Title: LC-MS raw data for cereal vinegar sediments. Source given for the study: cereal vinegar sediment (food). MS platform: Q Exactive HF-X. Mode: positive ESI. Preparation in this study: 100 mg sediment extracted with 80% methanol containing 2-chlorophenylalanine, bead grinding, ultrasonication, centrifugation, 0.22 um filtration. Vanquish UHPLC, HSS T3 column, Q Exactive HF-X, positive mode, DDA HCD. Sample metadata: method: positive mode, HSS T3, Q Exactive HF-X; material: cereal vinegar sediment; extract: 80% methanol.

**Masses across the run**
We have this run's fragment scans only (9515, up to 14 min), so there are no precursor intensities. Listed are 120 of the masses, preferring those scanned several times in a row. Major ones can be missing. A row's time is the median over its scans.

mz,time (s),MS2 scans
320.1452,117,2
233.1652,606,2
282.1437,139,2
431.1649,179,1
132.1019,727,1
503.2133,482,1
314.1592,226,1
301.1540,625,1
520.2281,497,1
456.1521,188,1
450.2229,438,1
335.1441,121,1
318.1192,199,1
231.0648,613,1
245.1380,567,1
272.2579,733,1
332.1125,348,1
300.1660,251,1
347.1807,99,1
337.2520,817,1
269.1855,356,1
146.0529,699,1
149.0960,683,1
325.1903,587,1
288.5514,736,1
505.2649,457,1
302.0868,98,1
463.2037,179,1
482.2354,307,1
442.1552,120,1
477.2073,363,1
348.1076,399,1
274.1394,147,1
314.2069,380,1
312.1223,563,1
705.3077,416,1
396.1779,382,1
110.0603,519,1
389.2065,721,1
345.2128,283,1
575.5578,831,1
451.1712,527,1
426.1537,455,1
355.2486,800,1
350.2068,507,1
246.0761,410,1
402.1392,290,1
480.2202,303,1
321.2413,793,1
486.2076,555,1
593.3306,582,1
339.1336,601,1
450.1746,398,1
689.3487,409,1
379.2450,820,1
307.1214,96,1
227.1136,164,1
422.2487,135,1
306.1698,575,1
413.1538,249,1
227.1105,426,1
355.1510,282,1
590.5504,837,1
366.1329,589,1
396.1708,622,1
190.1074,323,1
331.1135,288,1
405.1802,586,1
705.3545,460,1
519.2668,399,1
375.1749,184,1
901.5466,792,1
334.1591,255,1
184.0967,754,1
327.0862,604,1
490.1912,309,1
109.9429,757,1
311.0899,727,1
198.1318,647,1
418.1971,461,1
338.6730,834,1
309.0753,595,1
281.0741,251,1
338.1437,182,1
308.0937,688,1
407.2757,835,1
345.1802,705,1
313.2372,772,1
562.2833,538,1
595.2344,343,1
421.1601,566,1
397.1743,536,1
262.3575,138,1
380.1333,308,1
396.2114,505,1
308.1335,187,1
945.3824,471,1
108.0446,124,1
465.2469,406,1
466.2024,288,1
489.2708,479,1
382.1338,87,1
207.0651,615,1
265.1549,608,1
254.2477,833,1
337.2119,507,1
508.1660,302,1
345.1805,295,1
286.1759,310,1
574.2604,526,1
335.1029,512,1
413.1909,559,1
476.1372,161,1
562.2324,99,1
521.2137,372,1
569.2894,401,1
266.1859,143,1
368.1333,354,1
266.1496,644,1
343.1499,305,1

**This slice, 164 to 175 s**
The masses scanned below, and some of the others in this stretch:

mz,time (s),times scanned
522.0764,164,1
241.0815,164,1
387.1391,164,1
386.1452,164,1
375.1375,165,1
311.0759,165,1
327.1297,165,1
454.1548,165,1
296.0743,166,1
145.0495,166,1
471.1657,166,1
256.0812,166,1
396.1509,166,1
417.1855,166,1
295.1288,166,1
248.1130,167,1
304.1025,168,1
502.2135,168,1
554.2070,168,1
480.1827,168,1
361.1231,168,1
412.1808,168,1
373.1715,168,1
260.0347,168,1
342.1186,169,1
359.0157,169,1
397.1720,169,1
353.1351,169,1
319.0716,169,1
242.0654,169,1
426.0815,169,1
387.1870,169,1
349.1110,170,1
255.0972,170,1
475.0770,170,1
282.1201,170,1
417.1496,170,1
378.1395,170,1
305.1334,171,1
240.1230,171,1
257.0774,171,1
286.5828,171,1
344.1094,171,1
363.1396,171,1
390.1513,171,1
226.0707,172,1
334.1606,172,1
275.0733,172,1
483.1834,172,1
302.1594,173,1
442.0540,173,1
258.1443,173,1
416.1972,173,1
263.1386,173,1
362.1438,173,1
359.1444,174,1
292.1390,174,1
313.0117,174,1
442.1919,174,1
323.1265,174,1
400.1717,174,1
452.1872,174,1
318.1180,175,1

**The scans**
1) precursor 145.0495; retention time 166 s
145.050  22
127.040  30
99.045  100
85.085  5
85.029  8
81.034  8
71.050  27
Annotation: Composition C6H9O4+; not identified further.
Annotated peaks:
71.050: C4H7O+
81.034: C5H5O+
85.029: C4H5O2+
99.045: C5H7O2+
127.040: C6H7O3+
145.050: C6H9O4+ (precursor)

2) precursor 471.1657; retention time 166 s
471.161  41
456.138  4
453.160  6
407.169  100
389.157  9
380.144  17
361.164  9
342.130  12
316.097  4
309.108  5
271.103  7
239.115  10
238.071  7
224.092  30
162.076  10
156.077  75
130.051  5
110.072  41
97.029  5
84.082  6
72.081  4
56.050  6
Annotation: By mass alone: 156.077 C6H10N3O2+, 130.051 C5H8NO3+, 110.072 C5H8N3+, 84.082 C5H10N+.

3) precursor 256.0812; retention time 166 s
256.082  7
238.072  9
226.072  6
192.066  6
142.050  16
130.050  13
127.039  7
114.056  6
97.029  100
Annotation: Composition C11H14NO6+; not identified further. Class: Carboxylic acids and derivatives.
Annotated peaks:
97.029: C5H5O2+
114.056: C5H8NO2+
127.039: C6H7O3+
130.050: C5H8NO3+
142.050: C6H8NO3+
192.066: C10H10NO3+
226.072: C10H12NO5+
238.072: C11H12NO5+
256.082: C11H14NO6+ (precursor)

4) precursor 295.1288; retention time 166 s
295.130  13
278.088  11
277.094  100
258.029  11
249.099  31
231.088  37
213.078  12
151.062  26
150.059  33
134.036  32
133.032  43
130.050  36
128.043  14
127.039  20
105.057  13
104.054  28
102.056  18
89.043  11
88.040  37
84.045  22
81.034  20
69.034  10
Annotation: By mass alone: 151.062 C6H7N4O+, 130.050 C5H8NO3+, 127.039 C6H7O3+, 102.056 C4H8NO2+, 88.040 C3H6NO2+, 84.045 C4H6NO+, 81.034 C5H5O+, 69.034 C4H5O+.

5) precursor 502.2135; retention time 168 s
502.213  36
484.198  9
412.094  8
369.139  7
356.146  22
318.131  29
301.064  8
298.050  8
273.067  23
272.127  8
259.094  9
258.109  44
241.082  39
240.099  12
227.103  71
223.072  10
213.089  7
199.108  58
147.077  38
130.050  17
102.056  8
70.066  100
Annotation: C20H32N5O10+; most likely C20H31N5O10 as [M+H]+. No structure assigned.
Annotated peaks:
70.066: C4H8N+
102.056: C4H8NO2+
130.050: C5H8NO3+
147.077: C5H11N2O3+
199.108: C9H15N2O3+
213.089: C9H13N2O4+
223.072: C10H11N2O4+
227.103: C10H15N2O4+
240.099: C10H14N3O4+
241.082: C10H13N2O5+
258.109: C10H16N3O5+
259.094: C10H15N2O6+
273.067: C17H9N2O2+
301.064: C6H13N4O10+
318.131: C12H20N3O7+
356.146: C15H22N3O7+
502.213: C20H32N5O10+ (precursor)

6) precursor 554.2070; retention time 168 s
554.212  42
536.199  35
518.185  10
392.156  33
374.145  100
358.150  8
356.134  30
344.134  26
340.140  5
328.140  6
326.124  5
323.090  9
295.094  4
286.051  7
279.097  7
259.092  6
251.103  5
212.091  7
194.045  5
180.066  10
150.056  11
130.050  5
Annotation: C25H26F2N9O4+ fits the precursor's mass; [M+H]+ of C25H25F2N9O4. Structure not assigned.
Annotated peaks:
130.050: C5H8NO3+
150.056: C8H8NO2+
180.066: C9H10NO3+
356.134: C18H16F2N5O+
358.150: C18H18F2N5O+
536.199: C25H24F2N9O3+
554.212: C25H26F2N9O4+ (precursor)

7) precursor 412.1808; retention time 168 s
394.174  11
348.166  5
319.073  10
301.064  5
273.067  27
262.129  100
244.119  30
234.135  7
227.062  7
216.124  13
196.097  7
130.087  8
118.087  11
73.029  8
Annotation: Composition C16H30NO11+; not identified further.
Annotated peaks:
73.029: C3H5O2+
118.087: C5H12NO2+
130.087: C6H12NO2+
196.097: C10H14NO3+
216.124: C10H18NO4+
234.135: C10H20NO5+
244.119: C11H18NO5+
262.129: C11H20NO6+
348.166: C15H26NO8+
394.174: C16H28NO10+

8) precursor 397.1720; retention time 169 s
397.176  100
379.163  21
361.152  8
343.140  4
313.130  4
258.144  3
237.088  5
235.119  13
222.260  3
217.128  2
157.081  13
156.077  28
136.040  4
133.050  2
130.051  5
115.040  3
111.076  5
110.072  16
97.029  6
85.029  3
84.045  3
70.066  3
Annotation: Precursor loses H2O to 379.163, 2 H2O to 361.152. By mass alone: 156.077 C6H10N3O2+, 133.050 C5H9O4+, 130.051 C5H8NO3+, 115.040 C5H7O3+, 110.072 C5H8N3+, 97.029 C5H5O2+, 85.029 C4H5O2+, 84.045 C4H6NO+. Tentative formulas, best first: C17H25N4O7+ 0.15.

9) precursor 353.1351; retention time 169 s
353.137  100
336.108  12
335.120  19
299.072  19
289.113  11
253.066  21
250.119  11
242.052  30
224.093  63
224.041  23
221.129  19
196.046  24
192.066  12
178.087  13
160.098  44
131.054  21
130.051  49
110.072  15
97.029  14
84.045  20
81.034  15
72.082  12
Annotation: Precursor loses C5H7NO3 to 224.093. By mass alone: 160.098 C7H14NO3+, 130.051 C5H8NO3+, 110.072 C5H8N3+, 97.029 C5H5O2+, 84.045 C4H6NO+, 81.034 C5H5O+, 72.082 C4H10N+. Tentative formulas, best first: C16H21N2O7+ 0.11.

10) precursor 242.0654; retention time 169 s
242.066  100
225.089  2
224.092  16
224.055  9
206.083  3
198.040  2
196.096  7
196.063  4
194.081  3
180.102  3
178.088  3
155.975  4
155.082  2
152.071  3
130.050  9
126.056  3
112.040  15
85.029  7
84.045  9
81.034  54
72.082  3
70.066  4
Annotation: C10H12NO6+; most likely C10H11NO6 as [M+H]+. No structure assigned.
Annotated peaks:
70.066: C4H8N+
81.034: C5H5O+
84.045: C4H6NO+
85.029: C4H5O2+
112.040: C5H6NO2+
126.056: C6H8NO2+
130.050: C5H8NO3+
152.071: C8H10NO2+
198.040: C8H8NO5+
224.055: C10H10NO5+
242.066: C10H12NO6+ (precursor)

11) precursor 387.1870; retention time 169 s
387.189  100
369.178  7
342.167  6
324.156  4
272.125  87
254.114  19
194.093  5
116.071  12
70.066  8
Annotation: C16H27N4O7+; most likely C16H26N4O7 as [M+H]+. No structure assigned. Class: Carboxylic acids and derivatives.
Annotated peaks:
70.066: C4H8N+
116.071: C5H10NO2+
194.093: C9H12N3O2+
254.114: C11H16N3O4+
272.125: C11H18N3O5+
324.156: C15H22N3O5+
342.167: C15H24N3O6+
369.178: C16H25N4O6+
387.189: C16H27N4O7+ (precursor)

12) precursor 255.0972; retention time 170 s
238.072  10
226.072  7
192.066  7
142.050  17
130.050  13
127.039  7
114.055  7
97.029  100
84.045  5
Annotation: Composition C11H15N2O5+; not identified further.
Annotated peaks:
84.045: C4H6NO+
97.029: C5H5O2+
114.055: C5H8NO2+
127.039: C6H7O3+
130.050: C5H8NO3+
142.050: C6H8NO3+
192.066: C10H10NO3+
226.072: C10H12NO5+
238.072: C11H12NO5+

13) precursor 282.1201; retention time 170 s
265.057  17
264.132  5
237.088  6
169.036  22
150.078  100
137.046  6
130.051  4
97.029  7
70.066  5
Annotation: Composition C11H16N5O4+; not identified further.
Annotated peaks:
70.066: C4H8N+
97.029: C5H5O2+
130.051: C5H8NO3+
137.046: C5H5N4O+
150.078: C6H8N5+
169.036: C5H5N4O3+

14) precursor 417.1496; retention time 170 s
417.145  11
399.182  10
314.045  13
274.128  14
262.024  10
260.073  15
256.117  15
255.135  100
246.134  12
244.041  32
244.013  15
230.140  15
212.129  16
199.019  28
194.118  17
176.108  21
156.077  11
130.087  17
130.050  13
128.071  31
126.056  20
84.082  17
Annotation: C15H26N2NaO10+; most likely C15H26N2O10 as [M+Na]+. No structure assigned. Another ion of the same compound would help confirm this.
Annotated peaks:
84.082: C5H10N+
126.056: C6H8NO2+
128.071: C6H10NO2+
130.050: C5H8NO3+
130.087: C6H12NO2+
176.108: C11H14NO+
194.118: C11H16NO2+
212.129: C11H18NO3+
230.140: C11H20NO4+
246.134: C11H20NO5+
255.135: C12H19N2O4+
256.117: C10H19NNaO5+
274.128: C10H21NNaO6+
417.145: C15H26N2NaO10+ (precursor)

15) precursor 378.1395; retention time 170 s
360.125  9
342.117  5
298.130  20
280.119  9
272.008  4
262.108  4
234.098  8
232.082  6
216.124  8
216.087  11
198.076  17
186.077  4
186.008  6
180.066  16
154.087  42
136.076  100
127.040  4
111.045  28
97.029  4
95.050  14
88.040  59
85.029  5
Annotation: Composition C15H24NO10+; not identified further.
Annotated peaks:
85.029: C4H5O2+
88.040: C3H6NO2+
95.050: C6H7O+
97.029: C5H5O2+
111.045: C6H7O2+
127.040: C6H7O3+
136.076: C8H10NO+
154.087: C8H12NO2+
180.066: C9H10NO3+
186.077: C8H12NO4+
198.076: C9H12NO4+
216.087: C9H14NO5+
216.124: C10H18NO4+
232.082: C9H14NO6+
234.098: C9H16NO6+
262.108: C14H16NO4+
280.119: C14H18NO5+
298.130: C14H20NO6+

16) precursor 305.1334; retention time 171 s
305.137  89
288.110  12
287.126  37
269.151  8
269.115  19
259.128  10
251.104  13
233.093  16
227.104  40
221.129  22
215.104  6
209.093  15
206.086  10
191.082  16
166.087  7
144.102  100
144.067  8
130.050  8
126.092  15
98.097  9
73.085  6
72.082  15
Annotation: Level 4: C12H20N2O7 | [M+H]+.
Annotated peaks:
72.082: C4H10N+
98.097: C6H12N+
126.092: C7H12NO+
130.050: C5H8NO3+
144.067: C6H10NO3+
144.102: C7H14NO2+
166.087: C9H12NO2+
191.082: C10H11N2O2+
209.093: C10H13N2O3+
215.104: C9H15N2O4+
227.104: C10H15N2O4+
233.093: C12H13N2O3+
251.104: C12H15N2O4+
269.115: C12H17N2O5+
287.126: C12H19N2O6+
288.110: C12H18NO7+
305.137: C12H21N2O7+ (precursor)

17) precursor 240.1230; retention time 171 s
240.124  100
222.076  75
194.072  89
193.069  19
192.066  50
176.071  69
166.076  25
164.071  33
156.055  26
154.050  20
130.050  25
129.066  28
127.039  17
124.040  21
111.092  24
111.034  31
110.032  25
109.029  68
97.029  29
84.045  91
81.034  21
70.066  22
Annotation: Tentative composition C12H18NO4+.
Annotated peaks:
70.066: C4H8N+
81.034: C5H5O+
84.045: C4H6NO+
97.029: C5H5O2+
109.029: C6H5O2+
124.040: C6H6NO2+
127.039: C6H7O3+
130.050: C5H8NO3+
154.050: C7H8NO3+
164.071: C9H10NO2+
176.071: C10H10NO2+
192.066: C10H10NO3+
240.124: C12H18NO4+ (precursor)

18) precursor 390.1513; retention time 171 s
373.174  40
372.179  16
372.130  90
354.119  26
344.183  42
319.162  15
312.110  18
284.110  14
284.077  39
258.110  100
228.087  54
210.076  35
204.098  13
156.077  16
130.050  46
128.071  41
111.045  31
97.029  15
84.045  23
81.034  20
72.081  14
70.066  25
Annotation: Precursor loses C5H8O4 to 258.110. By mass alone: 156.077 C6H10N3O2+, 130.050 C5H8NO3+, 128.071 C6H10NO2+, 111.045 C6H7O2+, 97.029 C5H5O2+, 84.045 C4H6NO+, 81.034 C5H5O+, 72.081 C4H10N+, 70.066 C4H8N+.

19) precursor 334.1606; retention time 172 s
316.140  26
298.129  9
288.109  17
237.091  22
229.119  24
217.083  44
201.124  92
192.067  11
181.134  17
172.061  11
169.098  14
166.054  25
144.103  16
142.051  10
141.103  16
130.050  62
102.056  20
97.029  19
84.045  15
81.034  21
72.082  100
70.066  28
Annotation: By mass alone: 169.098 C8H13N2O2+, 144.103 C7H14NO2+, 142.051 C6H8NO3+, 141.103 C7H13N2O+, 130.050 C5H8NO3+, 102.056 C4H8NO2+, 97.029 C5H5O2+, 84.045 C4H6NO+, 81.034 C5H5O+, 72.082 C4H10N+, 70.066 C4H8N+.

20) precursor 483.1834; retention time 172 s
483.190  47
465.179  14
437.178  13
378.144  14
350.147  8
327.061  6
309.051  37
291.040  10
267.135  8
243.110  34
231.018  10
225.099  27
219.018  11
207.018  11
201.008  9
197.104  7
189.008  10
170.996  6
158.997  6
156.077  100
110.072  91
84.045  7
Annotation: C19H27N6O9+; most likely C19H26N6O9 as [M+H]+. No structure assigned. Class: Polypeptides.
Annotated peaks:
84.045: C4H6NO+
110.072: C5H8N3+
156.077: C6H10N3O2+
225.099: C9H13N4O3+
243.110: C9H15N4O4+
267.135: C13H19N2O4+
437.178: C18H25N6O7+
483.190: C19H27N6O9+ (precursor)

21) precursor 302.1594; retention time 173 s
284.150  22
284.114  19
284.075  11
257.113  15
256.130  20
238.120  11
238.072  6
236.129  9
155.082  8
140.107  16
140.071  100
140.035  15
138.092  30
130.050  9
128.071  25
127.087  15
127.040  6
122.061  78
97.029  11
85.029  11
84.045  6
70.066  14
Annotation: C14H24NO6+; most likely C14H23NO6 as [M+H]+. No structure assigned.
Annotated peaks:
70.066: C4H8N+
84.045: C4H6NO+
85.029: C4H5O2+
97.029: C5H5O2+
122.061: C7H8NO+
127.040: C6H7O3+
128.071: C6H10NO2+
130.050: C5H8NO3+
138.092: C8H12NO+
140.035: C6H6NO3+
140.071: C7H10NO2+
140.107: C8H14NO+
236.129: C13H18NO3+
284.150: C14H22NO5+

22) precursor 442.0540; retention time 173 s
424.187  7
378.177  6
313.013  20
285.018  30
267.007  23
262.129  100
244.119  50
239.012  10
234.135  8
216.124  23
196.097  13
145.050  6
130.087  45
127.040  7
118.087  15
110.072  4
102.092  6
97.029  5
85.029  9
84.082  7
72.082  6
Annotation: Precursor loses C5H7NO3 to 313.013. By mass alone: 145.050 C6H9O4+, 130.087 C6H12NO2+, 127.040 C6H7O3+, 118.087 C5H12NO2+, 102.092 C5H12NO+, 85.029 C4H5O2+, 84.082 C5H10N+, 72.082 C4H10N+.

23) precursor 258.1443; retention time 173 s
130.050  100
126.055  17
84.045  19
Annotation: Composition C11H20N3O4+; not identified further.
Annotated peaks:
84.045: C4H6NO+
126.055: C6H8NO2+
130.050: C5H8NO3+

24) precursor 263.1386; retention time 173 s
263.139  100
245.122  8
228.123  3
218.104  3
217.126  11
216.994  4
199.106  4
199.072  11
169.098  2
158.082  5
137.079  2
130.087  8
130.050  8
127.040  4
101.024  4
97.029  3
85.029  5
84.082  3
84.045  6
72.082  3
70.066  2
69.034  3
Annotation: Tentative composition C14H19N2O3+. Possibly formed in the source.
Annotated peaks:
69.034: C4H5O+
70.066: C4H8N+
72.082: C4H10N+
84.045: C4H6NO+
84.082: C5H10N+
85.029: C4H5O2+
97.029: C5H5O2+
101.024: C4H5O3+
127.040: C6H7O3+
130.050: C5H8NO3+
130.087: C6H12NO2+
158.082: C7H12NO3+
169.098: C8H13N2O2+
263.139: C14H19N2O3+ (precursor)

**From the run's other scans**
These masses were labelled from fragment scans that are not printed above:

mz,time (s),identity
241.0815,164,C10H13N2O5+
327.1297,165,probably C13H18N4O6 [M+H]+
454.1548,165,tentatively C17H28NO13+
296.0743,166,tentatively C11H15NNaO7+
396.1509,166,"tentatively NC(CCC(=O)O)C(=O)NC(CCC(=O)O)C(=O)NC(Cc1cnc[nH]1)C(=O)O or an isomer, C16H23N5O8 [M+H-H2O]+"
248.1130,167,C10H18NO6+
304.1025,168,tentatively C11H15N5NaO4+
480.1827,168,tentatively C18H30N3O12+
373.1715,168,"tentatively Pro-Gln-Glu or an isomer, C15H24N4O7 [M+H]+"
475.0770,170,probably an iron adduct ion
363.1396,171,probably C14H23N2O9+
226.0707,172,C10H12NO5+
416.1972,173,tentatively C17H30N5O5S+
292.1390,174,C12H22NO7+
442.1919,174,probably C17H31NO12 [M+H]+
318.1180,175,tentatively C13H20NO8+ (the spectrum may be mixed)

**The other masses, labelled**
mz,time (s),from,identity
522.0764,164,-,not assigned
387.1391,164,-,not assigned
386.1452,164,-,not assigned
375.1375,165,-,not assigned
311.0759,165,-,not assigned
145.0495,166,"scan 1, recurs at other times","C6H9O4+ (perhaps background, or a peak's tail)"
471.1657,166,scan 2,not assigned
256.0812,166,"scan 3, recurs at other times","C11H14NO6+ (perhaps background, or a peak's tail)"
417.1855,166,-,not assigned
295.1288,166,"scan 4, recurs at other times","not assigned (perhaps background, or a peak's tail)"
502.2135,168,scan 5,probably C20H31N5O10 [M+H]+
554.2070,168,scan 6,probably C25H25F2N9O4 [M+H]+
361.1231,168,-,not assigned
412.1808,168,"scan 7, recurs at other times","C16H30NO11+ (perhaps background, or a peak's tail)"
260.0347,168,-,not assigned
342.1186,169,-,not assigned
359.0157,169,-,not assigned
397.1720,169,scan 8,not assigned
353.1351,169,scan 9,not assigned
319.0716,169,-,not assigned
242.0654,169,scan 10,probably C10H11NO6 [M+H]+
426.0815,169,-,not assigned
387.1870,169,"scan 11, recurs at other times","probably C16H26N4O7 [M+H]+ (perhaps background, or a peak's tail)"
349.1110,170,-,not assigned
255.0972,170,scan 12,C11H15N2O5+
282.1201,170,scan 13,C11H16N5O4+
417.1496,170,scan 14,probably C15H26N2O10 [M+Na]+
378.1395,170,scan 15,C15H24NO10+
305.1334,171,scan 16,probably C12H20N2O7 [M+H]+
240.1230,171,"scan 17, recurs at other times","tentatively C12H18NO4+ (perhaps background, or a peak's tail)"
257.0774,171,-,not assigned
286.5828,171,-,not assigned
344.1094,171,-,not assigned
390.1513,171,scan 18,not assigned
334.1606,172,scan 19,not assigned
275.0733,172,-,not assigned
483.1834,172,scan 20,probably C19H26N6O9 [M+H]+
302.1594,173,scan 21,probably C14H23NO6 [M+H]+
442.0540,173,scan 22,not assigned
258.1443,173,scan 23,C11H20N3O4+
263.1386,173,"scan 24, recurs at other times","tentatively C14H19N2O3+ (perhaps background, or a peak's tail)"
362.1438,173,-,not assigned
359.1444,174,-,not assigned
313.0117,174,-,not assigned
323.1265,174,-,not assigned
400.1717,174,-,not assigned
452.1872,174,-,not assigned